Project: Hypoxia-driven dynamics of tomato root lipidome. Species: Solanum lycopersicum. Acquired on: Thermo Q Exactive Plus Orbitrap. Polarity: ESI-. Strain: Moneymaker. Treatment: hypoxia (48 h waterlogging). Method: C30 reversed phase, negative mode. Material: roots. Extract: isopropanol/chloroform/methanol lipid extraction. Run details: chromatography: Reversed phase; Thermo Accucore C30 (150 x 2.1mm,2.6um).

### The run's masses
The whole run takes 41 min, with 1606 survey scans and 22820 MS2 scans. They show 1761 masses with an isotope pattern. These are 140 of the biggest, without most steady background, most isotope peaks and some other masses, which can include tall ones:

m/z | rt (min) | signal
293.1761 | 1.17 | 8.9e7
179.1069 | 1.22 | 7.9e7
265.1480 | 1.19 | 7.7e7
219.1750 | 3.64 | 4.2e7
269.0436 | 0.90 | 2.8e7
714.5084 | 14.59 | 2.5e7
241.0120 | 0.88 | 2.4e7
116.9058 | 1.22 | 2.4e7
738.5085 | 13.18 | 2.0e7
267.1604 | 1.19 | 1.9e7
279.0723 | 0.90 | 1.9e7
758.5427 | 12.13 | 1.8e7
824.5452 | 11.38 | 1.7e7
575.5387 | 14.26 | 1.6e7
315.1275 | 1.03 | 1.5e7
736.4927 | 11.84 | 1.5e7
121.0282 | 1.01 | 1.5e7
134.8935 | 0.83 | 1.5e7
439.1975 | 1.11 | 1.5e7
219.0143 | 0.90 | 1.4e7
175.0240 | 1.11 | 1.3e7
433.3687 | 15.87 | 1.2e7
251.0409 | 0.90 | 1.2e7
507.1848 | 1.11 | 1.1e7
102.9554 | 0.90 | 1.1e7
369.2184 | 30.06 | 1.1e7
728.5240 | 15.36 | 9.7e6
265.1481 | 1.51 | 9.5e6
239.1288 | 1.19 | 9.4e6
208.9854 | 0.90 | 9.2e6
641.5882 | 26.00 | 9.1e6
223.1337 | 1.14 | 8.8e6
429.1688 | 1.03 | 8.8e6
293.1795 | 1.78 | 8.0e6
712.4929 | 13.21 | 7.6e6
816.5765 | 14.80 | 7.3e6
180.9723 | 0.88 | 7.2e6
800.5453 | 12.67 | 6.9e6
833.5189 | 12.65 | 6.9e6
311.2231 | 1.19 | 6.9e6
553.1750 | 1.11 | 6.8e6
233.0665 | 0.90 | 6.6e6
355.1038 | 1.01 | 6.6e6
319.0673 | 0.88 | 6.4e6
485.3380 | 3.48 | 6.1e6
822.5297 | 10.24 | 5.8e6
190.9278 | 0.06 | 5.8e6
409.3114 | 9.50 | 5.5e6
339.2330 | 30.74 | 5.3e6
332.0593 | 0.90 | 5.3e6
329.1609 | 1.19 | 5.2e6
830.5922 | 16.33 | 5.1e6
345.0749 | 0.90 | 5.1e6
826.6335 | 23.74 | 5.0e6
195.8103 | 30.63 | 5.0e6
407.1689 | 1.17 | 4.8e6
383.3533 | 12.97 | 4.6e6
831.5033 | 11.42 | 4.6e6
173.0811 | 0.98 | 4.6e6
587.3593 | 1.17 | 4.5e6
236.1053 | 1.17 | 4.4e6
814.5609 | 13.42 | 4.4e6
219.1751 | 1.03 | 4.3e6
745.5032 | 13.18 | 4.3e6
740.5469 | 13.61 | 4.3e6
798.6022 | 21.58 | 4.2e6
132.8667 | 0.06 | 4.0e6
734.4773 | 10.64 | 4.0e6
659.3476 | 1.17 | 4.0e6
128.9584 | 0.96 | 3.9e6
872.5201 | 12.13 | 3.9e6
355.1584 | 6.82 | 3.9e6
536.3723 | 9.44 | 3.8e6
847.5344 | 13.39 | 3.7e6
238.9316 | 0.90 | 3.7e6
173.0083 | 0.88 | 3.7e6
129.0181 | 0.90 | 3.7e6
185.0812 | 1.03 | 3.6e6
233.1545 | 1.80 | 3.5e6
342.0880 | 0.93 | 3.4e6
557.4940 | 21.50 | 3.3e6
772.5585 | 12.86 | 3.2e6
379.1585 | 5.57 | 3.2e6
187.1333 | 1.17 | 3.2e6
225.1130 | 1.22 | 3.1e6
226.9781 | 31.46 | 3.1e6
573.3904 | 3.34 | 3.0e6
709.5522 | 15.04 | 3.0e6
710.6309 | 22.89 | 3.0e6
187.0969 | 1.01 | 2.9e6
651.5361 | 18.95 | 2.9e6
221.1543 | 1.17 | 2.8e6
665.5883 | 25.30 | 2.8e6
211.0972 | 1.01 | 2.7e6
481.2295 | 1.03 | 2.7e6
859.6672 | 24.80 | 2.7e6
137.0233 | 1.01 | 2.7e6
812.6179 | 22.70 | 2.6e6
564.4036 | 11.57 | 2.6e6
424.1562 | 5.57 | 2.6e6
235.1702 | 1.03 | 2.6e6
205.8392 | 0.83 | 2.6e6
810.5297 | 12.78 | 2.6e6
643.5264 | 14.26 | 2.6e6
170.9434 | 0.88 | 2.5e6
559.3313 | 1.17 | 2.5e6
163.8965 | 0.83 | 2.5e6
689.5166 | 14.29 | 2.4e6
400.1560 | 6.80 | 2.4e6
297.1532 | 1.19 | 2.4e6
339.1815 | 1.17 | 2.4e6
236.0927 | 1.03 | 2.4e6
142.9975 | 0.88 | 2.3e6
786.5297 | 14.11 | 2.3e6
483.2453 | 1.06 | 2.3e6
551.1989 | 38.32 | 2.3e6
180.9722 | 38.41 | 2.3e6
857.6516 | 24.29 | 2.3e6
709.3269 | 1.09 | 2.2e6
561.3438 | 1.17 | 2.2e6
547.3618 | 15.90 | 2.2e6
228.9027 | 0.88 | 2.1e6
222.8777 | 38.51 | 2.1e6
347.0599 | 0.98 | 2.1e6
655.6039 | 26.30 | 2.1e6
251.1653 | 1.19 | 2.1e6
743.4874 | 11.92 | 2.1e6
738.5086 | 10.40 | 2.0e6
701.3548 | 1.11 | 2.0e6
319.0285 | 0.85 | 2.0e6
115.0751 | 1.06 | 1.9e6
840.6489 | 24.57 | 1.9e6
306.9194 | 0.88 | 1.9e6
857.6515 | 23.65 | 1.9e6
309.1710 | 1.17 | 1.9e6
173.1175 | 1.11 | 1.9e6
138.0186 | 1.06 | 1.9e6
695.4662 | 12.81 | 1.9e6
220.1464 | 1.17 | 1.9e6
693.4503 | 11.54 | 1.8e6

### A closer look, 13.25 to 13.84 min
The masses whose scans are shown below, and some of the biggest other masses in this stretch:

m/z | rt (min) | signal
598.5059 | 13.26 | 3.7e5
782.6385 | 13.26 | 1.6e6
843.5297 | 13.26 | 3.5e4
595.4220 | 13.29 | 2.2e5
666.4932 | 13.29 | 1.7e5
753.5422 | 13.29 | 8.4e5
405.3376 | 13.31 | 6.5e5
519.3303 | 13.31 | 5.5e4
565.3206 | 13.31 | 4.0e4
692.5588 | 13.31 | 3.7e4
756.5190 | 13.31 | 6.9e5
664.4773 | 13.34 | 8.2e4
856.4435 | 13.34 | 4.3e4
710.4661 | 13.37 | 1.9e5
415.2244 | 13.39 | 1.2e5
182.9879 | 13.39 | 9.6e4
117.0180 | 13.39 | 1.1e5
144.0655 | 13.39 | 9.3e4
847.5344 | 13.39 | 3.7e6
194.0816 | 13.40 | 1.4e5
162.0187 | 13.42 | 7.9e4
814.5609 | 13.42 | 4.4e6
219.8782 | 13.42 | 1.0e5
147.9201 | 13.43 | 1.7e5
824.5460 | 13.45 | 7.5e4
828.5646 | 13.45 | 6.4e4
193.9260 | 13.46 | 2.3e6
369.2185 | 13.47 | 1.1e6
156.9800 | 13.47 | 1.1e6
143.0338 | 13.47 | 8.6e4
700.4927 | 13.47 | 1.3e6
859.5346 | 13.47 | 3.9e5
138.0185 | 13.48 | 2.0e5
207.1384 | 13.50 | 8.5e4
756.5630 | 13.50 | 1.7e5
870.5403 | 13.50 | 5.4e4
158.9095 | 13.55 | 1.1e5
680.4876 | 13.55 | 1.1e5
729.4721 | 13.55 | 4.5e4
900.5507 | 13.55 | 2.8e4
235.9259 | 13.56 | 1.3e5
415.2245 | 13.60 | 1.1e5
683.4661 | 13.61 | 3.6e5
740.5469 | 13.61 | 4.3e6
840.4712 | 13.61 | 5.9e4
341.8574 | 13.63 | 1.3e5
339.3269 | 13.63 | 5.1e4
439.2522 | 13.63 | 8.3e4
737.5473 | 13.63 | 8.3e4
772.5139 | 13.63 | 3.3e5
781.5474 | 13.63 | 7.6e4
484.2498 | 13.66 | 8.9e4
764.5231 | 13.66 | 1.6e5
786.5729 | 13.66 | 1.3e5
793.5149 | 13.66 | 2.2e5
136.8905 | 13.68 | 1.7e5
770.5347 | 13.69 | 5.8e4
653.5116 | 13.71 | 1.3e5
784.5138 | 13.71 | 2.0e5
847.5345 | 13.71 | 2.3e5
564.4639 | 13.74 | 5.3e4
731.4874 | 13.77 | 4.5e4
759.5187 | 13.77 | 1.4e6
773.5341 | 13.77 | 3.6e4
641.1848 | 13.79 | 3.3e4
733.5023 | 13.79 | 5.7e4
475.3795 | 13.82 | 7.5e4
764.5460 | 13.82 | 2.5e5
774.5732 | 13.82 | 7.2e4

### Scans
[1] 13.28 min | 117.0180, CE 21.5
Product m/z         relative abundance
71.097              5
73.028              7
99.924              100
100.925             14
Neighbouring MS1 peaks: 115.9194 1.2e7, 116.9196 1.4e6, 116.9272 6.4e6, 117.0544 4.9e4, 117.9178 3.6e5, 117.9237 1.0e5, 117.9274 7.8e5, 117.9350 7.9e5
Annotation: Likely inorganic or metal-containing ion. The spectrum may be mixed.

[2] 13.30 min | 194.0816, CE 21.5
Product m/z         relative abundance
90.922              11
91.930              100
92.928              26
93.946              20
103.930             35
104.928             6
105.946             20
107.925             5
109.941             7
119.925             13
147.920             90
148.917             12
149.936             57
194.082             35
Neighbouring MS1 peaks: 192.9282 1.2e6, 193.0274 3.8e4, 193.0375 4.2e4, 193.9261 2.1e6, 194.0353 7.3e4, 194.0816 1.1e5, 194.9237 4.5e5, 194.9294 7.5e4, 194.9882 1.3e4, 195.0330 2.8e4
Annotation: Likely inorganic or metal-containing ion. The spectrum may be mixed.

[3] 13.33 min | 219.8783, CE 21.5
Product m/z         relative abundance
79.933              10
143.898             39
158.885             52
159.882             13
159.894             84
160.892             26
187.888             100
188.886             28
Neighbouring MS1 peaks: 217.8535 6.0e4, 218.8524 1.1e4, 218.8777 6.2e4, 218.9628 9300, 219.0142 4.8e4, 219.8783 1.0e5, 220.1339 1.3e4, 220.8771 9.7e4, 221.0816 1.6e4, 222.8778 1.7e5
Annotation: Likely inorganic or metal-containing ion.

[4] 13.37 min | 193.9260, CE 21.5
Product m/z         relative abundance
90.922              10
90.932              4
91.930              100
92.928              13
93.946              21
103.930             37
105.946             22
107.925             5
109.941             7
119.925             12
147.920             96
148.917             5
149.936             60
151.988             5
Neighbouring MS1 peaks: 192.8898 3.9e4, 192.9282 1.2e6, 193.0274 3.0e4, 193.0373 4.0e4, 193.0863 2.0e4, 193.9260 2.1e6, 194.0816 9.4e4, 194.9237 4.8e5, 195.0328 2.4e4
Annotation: Likely inorganic or metal-containing ion.

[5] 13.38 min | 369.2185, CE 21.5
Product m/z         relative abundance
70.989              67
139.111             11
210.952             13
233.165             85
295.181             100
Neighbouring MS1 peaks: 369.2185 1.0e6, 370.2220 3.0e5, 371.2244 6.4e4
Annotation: Tentative composition C22H29N2O3-. A better scan would help confirm this.
Annotated peaks:
233.165 C14H21N2O- (C8H8O2 lost)
295.181 C19H23N2O- (C3H6O2 lost)

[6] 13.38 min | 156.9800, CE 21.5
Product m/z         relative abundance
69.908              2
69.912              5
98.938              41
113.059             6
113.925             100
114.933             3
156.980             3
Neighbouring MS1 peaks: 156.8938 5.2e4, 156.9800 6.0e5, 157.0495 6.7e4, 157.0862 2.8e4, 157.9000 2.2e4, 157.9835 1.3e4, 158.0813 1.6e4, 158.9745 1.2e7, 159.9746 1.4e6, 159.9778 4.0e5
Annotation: Likely inorganic or metal-containing ion.

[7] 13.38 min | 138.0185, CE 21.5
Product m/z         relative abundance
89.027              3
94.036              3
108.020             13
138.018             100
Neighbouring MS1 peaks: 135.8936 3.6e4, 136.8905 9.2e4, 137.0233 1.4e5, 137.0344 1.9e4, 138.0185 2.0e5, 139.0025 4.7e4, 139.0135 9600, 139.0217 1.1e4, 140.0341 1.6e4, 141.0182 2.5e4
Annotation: Likely inorganic or metal-containing ion. A better scan would help confirm this.

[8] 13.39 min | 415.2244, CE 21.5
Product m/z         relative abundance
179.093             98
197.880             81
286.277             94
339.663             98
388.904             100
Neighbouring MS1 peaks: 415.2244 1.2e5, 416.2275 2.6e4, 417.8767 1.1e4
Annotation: Tentative composition C23H31N2O5-. Much of the strong signal is not assigned to this ion.

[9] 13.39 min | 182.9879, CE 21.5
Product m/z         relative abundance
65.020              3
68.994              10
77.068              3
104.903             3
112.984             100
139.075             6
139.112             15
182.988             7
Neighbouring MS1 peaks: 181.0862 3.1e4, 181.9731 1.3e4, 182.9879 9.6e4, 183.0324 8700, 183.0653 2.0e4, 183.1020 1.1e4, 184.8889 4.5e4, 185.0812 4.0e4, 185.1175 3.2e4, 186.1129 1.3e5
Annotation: Likely inorganic or metal-containing ion. A better scan would help confirm this.

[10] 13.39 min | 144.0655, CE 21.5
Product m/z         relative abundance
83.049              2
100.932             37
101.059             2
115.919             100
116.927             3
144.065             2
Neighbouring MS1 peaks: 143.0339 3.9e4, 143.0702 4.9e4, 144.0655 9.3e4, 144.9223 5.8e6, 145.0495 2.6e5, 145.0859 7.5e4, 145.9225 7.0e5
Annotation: Likely inorganic or metal-containing ion.

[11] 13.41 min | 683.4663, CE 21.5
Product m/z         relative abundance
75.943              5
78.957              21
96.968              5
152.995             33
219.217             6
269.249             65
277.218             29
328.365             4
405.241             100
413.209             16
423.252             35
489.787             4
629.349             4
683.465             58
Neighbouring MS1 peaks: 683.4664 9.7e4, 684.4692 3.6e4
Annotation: Fragments are those of a phosphatidic acid. Mass fits PA 17:0_18:3, C38H69O8P, as [M-H]-.
Annotated peaks:
269.249 C17H33O2-
277.218 C18H29O2-
405.241 C20H38O6P-
413.209 C21H34O6P-
423.252 C20H40O7P-
683.465 precursor

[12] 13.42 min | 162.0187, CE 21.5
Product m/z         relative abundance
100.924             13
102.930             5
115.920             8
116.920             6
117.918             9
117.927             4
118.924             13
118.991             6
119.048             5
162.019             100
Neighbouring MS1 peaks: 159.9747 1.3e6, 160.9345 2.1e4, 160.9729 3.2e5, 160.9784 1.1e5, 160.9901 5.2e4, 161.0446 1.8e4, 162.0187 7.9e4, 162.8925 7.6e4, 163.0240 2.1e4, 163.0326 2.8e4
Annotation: Likely inorganic or metal-containing ion.

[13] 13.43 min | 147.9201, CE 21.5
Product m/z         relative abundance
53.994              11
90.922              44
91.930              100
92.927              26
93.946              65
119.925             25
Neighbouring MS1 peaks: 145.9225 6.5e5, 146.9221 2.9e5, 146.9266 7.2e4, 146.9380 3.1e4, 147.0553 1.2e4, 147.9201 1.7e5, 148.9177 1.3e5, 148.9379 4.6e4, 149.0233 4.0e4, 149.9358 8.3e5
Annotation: Likely inorganic or metal-containing ion.

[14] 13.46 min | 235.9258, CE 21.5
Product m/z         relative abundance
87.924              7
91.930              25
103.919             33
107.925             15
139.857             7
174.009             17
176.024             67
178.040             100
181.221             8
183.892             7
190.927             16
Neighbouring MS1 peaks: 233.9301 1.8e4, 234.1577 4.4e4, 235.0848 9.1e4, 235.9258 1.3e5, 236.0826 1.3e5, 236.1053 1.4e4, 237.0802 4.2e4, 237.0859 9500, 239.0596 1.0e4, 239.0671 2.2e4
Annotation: Likely inorganic or metal-containing ion. A better scan would help confirm this. The spectrum may be mixed.

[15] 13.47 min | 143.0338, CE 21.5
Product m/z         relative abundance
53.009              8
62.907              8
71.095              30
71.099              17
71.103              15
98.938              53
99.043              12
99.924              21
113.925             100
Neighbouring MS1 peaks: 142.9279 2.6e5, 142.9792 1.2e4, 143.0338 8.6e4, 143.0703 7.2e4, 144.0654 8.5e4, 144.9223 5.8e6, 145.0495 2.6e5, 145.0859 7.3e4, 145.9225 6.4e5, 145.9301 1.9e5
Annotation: Likely inorganic or metal-containing ion. The spectrum may be mixed.

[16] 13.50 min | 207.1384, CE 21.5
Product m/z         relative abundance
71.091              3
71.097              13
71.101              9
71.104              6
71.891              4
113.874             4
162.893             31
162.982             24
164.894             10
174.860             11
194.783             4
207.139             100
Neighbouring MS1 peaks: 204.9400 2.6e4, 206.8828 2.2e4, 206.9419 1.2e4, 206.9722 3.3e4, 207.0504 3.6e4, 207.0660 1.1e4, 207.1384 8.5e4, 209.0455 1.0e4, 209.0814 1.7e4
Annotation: Likely inorganic or metal-containing ion. The spectrum may be mixed.

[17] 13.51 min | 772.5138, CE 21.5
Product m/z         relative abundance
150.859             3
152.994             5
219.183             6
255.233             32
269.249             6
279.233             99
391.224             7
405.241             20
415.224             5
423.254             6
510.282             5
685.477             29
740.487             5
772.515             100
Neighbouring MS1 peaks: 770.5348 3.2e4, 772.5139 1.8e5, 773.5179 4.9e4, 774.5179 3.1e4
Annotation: Likely formula C41H76NO10P ([M-H]-, ion C41H75NO10P-).
Annotated peaks:
255.233 C16H31O2-
269.249 C17H33O2-
279.233 C18H31O2-
405.241 C20H38O6P-
423.254 C27H35O4-
740.487 C40H71NO9P- (CH4O lost)
772.515 precursor

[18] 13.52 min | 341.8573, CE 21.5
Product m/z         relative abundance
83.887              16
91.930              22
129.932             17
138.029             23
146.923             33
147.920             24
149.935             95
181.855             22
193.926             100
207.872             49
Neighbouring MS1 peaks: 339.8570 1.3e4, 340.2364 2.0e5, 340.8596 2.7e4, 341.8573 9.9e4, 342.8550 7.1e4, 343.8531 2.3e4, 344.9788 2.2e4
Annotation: Likely inorganic or metal-containing ion.

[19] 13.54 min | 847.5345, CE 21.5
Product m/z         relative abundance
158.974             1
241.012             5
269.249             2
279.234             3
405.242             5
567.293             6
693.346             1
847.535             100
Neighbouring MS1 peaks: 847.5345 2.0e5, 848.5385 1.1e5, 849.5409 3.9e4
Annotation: Fragments are those of a phosphatidylinositol. Mass fits PI 17:0_18:2, C44H81O13P, as [M-H]-.
Annotated peaks:
241.012 C6H10O8P-
269.249 C17H33O2-
279.234 C18H31O2-
405.242 C20H38O6P-
567.293 C26H48O11P-
847.535 precursor

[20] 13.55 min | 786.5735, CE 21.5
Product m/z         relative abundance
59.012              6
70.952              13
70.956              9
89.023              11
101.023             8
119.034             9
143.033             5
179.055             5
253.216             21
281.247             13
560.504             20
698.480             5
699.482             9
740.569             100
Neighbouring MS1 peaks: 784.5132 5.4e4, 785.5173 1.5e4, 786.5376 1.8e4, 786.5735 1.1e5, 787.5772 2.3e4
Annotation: The ion is C43H80NO11-. A better scan would help confirm this.
Annotated peaks:
179.055 C6H11O6-
560.504 C36H66NO3-
740.569 C42H78NO9- (CH2O2 lost)

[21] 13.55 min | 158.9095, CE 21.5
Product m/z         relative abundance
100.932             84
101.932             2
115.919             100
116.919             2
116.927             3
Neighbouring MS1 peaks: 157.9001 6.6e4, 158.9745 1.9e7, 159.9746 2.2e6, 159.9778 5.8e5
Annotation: Likely inorganic or metal-containing ion. The spectrum may be mixed.

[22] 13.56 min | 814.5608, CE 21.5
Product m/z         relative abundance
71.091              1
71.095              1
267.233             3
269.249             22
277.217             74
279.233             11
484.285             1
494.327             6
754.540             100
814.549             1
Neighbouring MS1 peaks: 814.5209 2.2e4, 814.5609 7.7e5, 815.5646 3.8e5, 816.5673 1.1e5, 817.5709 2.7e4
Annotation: PC 17:0_18:3, C43H80NO8P, [M+HCOO]-; phosphatidylcholine by its class-specific fragments.
Annotated peaks:
269.249 C17H33O2-
277.217 C18H29O2-
279.233 C18H31O2-
754.540 C42H77NO8P- (C2H4O2 lost)

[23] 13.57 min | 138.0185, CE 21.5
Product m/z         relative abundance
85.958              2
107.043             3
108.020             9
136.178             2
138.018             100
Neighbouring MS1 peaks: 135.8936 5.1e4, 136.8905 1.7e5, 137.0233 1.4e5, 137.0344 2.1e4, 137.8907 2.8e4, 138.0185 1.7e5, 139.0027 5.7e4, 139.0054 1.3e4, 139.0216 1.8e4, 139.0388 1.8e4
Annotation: Likely inorganic or metal-containing ion. A better scan would help confirm this.

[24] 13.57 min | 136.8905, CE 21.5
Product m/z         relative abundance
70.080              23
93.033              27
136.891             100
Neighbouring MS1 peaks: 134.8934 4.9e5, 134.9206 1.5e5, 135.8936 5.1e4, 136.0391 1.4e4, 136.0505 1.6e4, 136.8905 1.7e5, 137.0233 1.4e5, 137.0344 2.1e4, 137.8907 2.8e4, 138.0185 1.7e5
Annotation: Likely inorganic or metal-containing ion. A better scan would help confirm this.

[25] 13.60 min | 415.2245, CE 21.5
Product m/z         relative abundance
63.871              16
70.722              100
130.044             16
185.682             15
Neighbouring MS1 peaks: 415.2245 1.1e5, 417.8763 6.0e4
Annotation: Tentative composition C23H31N2O5-. A better scan would help confirm this. Much of the strong signal is not assigned to this ion.

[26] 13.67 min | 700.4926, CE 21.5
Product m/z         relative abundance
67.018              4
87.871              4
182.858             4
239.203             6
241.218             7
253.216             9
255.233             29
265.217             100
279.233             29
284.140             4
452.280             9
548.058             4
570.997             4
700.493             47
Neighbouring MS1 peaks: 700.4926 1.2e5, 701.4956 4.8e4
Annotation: Likely formula C38H72NO8P ([M-H]-, ion C38H71NO8P-).
Annotated peaks:
253.216 C16H29O2-
255.233 C16H31O2-
265.217 C17H29O2-
279.233 C18H31O2-
700.493 precursor

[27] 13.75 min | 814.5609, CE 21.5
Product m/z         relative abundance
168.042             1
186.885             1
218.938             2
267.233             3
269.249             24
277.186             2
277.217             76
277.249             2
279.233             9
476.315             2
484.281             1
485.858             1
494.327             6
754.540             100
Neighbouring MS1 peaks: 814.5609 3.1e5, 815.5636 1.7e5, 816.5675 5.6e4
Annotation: Lipid: PC 17:0_18:3 (C43H80NO8P, [M+HCOO]-).
Annotated peaks:
269.249 C17H33O2-
277.217 C18H29O2-
279.233 C18H31O2-
754.540 C42H77NO8P- (C2H4O2 lost)

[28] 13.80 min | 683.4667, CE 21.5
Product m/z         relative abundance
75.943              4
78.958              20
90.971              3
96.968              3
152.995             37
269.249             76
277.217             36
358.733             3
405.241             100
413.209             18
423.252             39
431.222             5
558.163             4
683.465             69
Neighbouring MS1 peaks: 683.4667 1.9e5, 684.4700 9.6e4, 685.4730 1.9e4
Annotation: Level 3: PA 17:0_18:3 | C38H69O8P | [M-H]-.
Annotated peaks:
269.249 C17H33O2-
277.217 C18H29O2-
405.241 C20H38O6P-
413.209 C21H34O6P-
423.252 C20H40O7P-
683.465 precursor

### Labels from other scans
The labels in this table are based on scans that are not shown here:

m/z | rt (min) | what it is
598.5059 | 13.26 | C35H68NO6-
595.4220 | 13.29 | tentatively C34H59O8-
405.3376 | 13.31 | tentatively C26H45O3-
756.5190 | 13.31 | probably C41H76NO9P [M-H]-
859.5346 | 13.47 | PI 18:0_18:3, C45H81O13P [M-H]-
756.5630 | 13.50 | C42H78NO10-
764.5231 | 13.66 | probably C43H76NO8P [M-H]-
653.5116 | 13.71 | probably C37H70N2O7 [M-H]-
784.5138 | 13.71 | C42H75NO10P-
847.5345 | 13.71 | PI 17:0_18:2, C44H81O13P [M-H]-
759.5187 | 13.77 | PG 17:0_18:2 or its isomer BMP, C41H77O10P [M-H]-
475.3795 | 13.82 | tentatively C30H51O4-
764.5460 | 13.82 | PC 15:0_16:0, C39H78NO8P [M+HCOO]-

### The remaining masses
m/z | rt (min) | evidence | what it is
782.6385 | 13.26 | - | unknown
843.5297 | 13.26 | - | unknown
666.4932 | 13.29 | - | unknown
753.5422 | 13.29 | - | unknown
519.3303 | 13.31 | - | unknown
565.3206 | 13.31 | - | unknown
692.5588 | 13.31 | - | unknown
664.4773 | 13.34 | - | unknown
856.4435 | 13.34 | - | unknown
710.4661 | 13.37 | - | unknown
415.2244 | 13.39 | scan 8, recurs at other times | tentatively C23H31N2O5- (the spectrum may be mixed) (perhaps background, or a peak's tail)
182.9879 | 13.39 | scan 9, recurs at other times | probably an inorganic or metal-containing ion (perhaps background, or a peak's tail)
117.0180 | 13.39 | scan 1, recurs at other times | probably an inorganic or metal-containing ion (perhaps background, or a peak's tail)
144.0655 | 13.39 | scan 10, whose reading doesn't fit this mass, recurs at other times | unknown (perhaps background, or a peak's tail)
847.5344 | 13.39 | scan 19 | PI 17:0_18:2, C44H81O13P [M-H]-
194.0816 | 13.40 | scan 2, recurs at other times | probably an inorganic or metal-containing ion (perhaps background, or a peak's tail)
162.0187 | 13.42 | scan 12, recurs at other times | probably an inorganic or metal-containing ion (perhaps background, or a peak's tail)
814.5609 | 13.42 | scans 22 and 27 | PC 17:0_18:3, C43H80NO8P [M+HCOO]-
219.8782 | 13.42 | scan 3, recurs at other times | probably an inorganic or metal-containing ion (perhaps background, or a peak's tail)
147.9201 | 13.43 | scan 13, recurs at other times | probably an inorganic or metal-containing ion (perhaps background, or a peak's tail)
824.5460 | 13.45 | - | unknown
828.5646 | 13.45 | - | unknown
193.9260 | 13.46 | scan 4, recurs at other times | probably an inorganic or metal-containing ion (perhaps background, or a peak's tail)
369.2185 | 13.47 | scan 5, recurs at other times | tentatively C22H29N2O3- (perhaps background, or a peak's tail)
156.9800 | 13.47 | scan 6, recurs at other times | probably an inorganic or metal-containing ion (perhaps background, or a peak's tail)
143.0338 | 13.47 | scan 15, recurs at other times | probably an inorganic or metal-containing ion (perhaps background, or a peak's tail)
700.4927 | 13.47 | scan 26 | probably C38H72NO8P [M-H]-
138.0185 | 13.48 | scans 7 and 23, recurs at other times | probably an inorganic or metal-containing ion (perhaps background, or a peak's tail)
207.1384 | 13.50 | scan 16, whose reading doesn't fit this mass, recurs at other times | unknown (perhaps background, or a peak's tail)
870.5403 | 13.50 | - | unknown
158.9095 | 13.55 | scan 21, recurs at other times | probably an inorganic or metal-containing ion (perhaps background, or a peak's tail)
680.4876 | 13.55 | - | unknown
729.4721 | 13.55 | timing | probably [M+HCOO]- of the molecule that gives 683.4661 (PA 17:0_18:3)
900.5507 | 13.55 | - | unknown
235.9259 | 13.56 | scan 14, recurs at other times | probably an inorganic or metal-containing ion (perhaps background, or a peak's tail)
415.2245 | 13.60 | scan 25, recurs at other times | tentatively C23H31N2O5- (the spectrum may be mixed) (perhaps background, or a peak's tail)
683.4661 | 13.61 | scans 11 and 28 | PA 17:0_18:3, C38H69O8P [M-H]-
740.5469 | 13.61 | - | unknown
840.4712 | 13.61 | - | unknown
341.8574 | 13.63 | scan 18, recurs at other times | probably an inorganic or metal-containing ion (perhaps background, or a peak's tail)
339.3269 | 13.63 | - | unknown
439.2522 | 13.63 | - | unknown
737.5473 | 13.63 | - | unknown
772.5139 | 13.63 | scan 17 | probably C41H76NO10P [M-H]-
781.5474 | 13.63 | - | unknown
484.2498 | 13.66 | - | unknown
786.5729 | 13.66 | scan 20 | probably C43H80NO11-
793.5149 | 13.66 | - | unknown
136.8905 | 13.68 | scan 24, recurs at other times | probably an inorganic or metal-containing ion (perhaps background, or a peak's tail)
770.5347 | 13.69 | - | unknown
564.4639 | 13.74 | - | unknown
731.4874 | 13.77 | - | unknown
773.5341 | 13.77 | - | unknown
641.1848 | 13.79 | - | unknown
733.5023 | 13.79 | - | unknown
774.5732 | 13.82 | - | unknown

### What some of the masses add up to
- At 13.61 min, 2 masses probably come from one molecule, PA 17:0_18:3 (C38H69O8P): 683.4661 [M-H]- and 729.4721 [M+HCOO]-.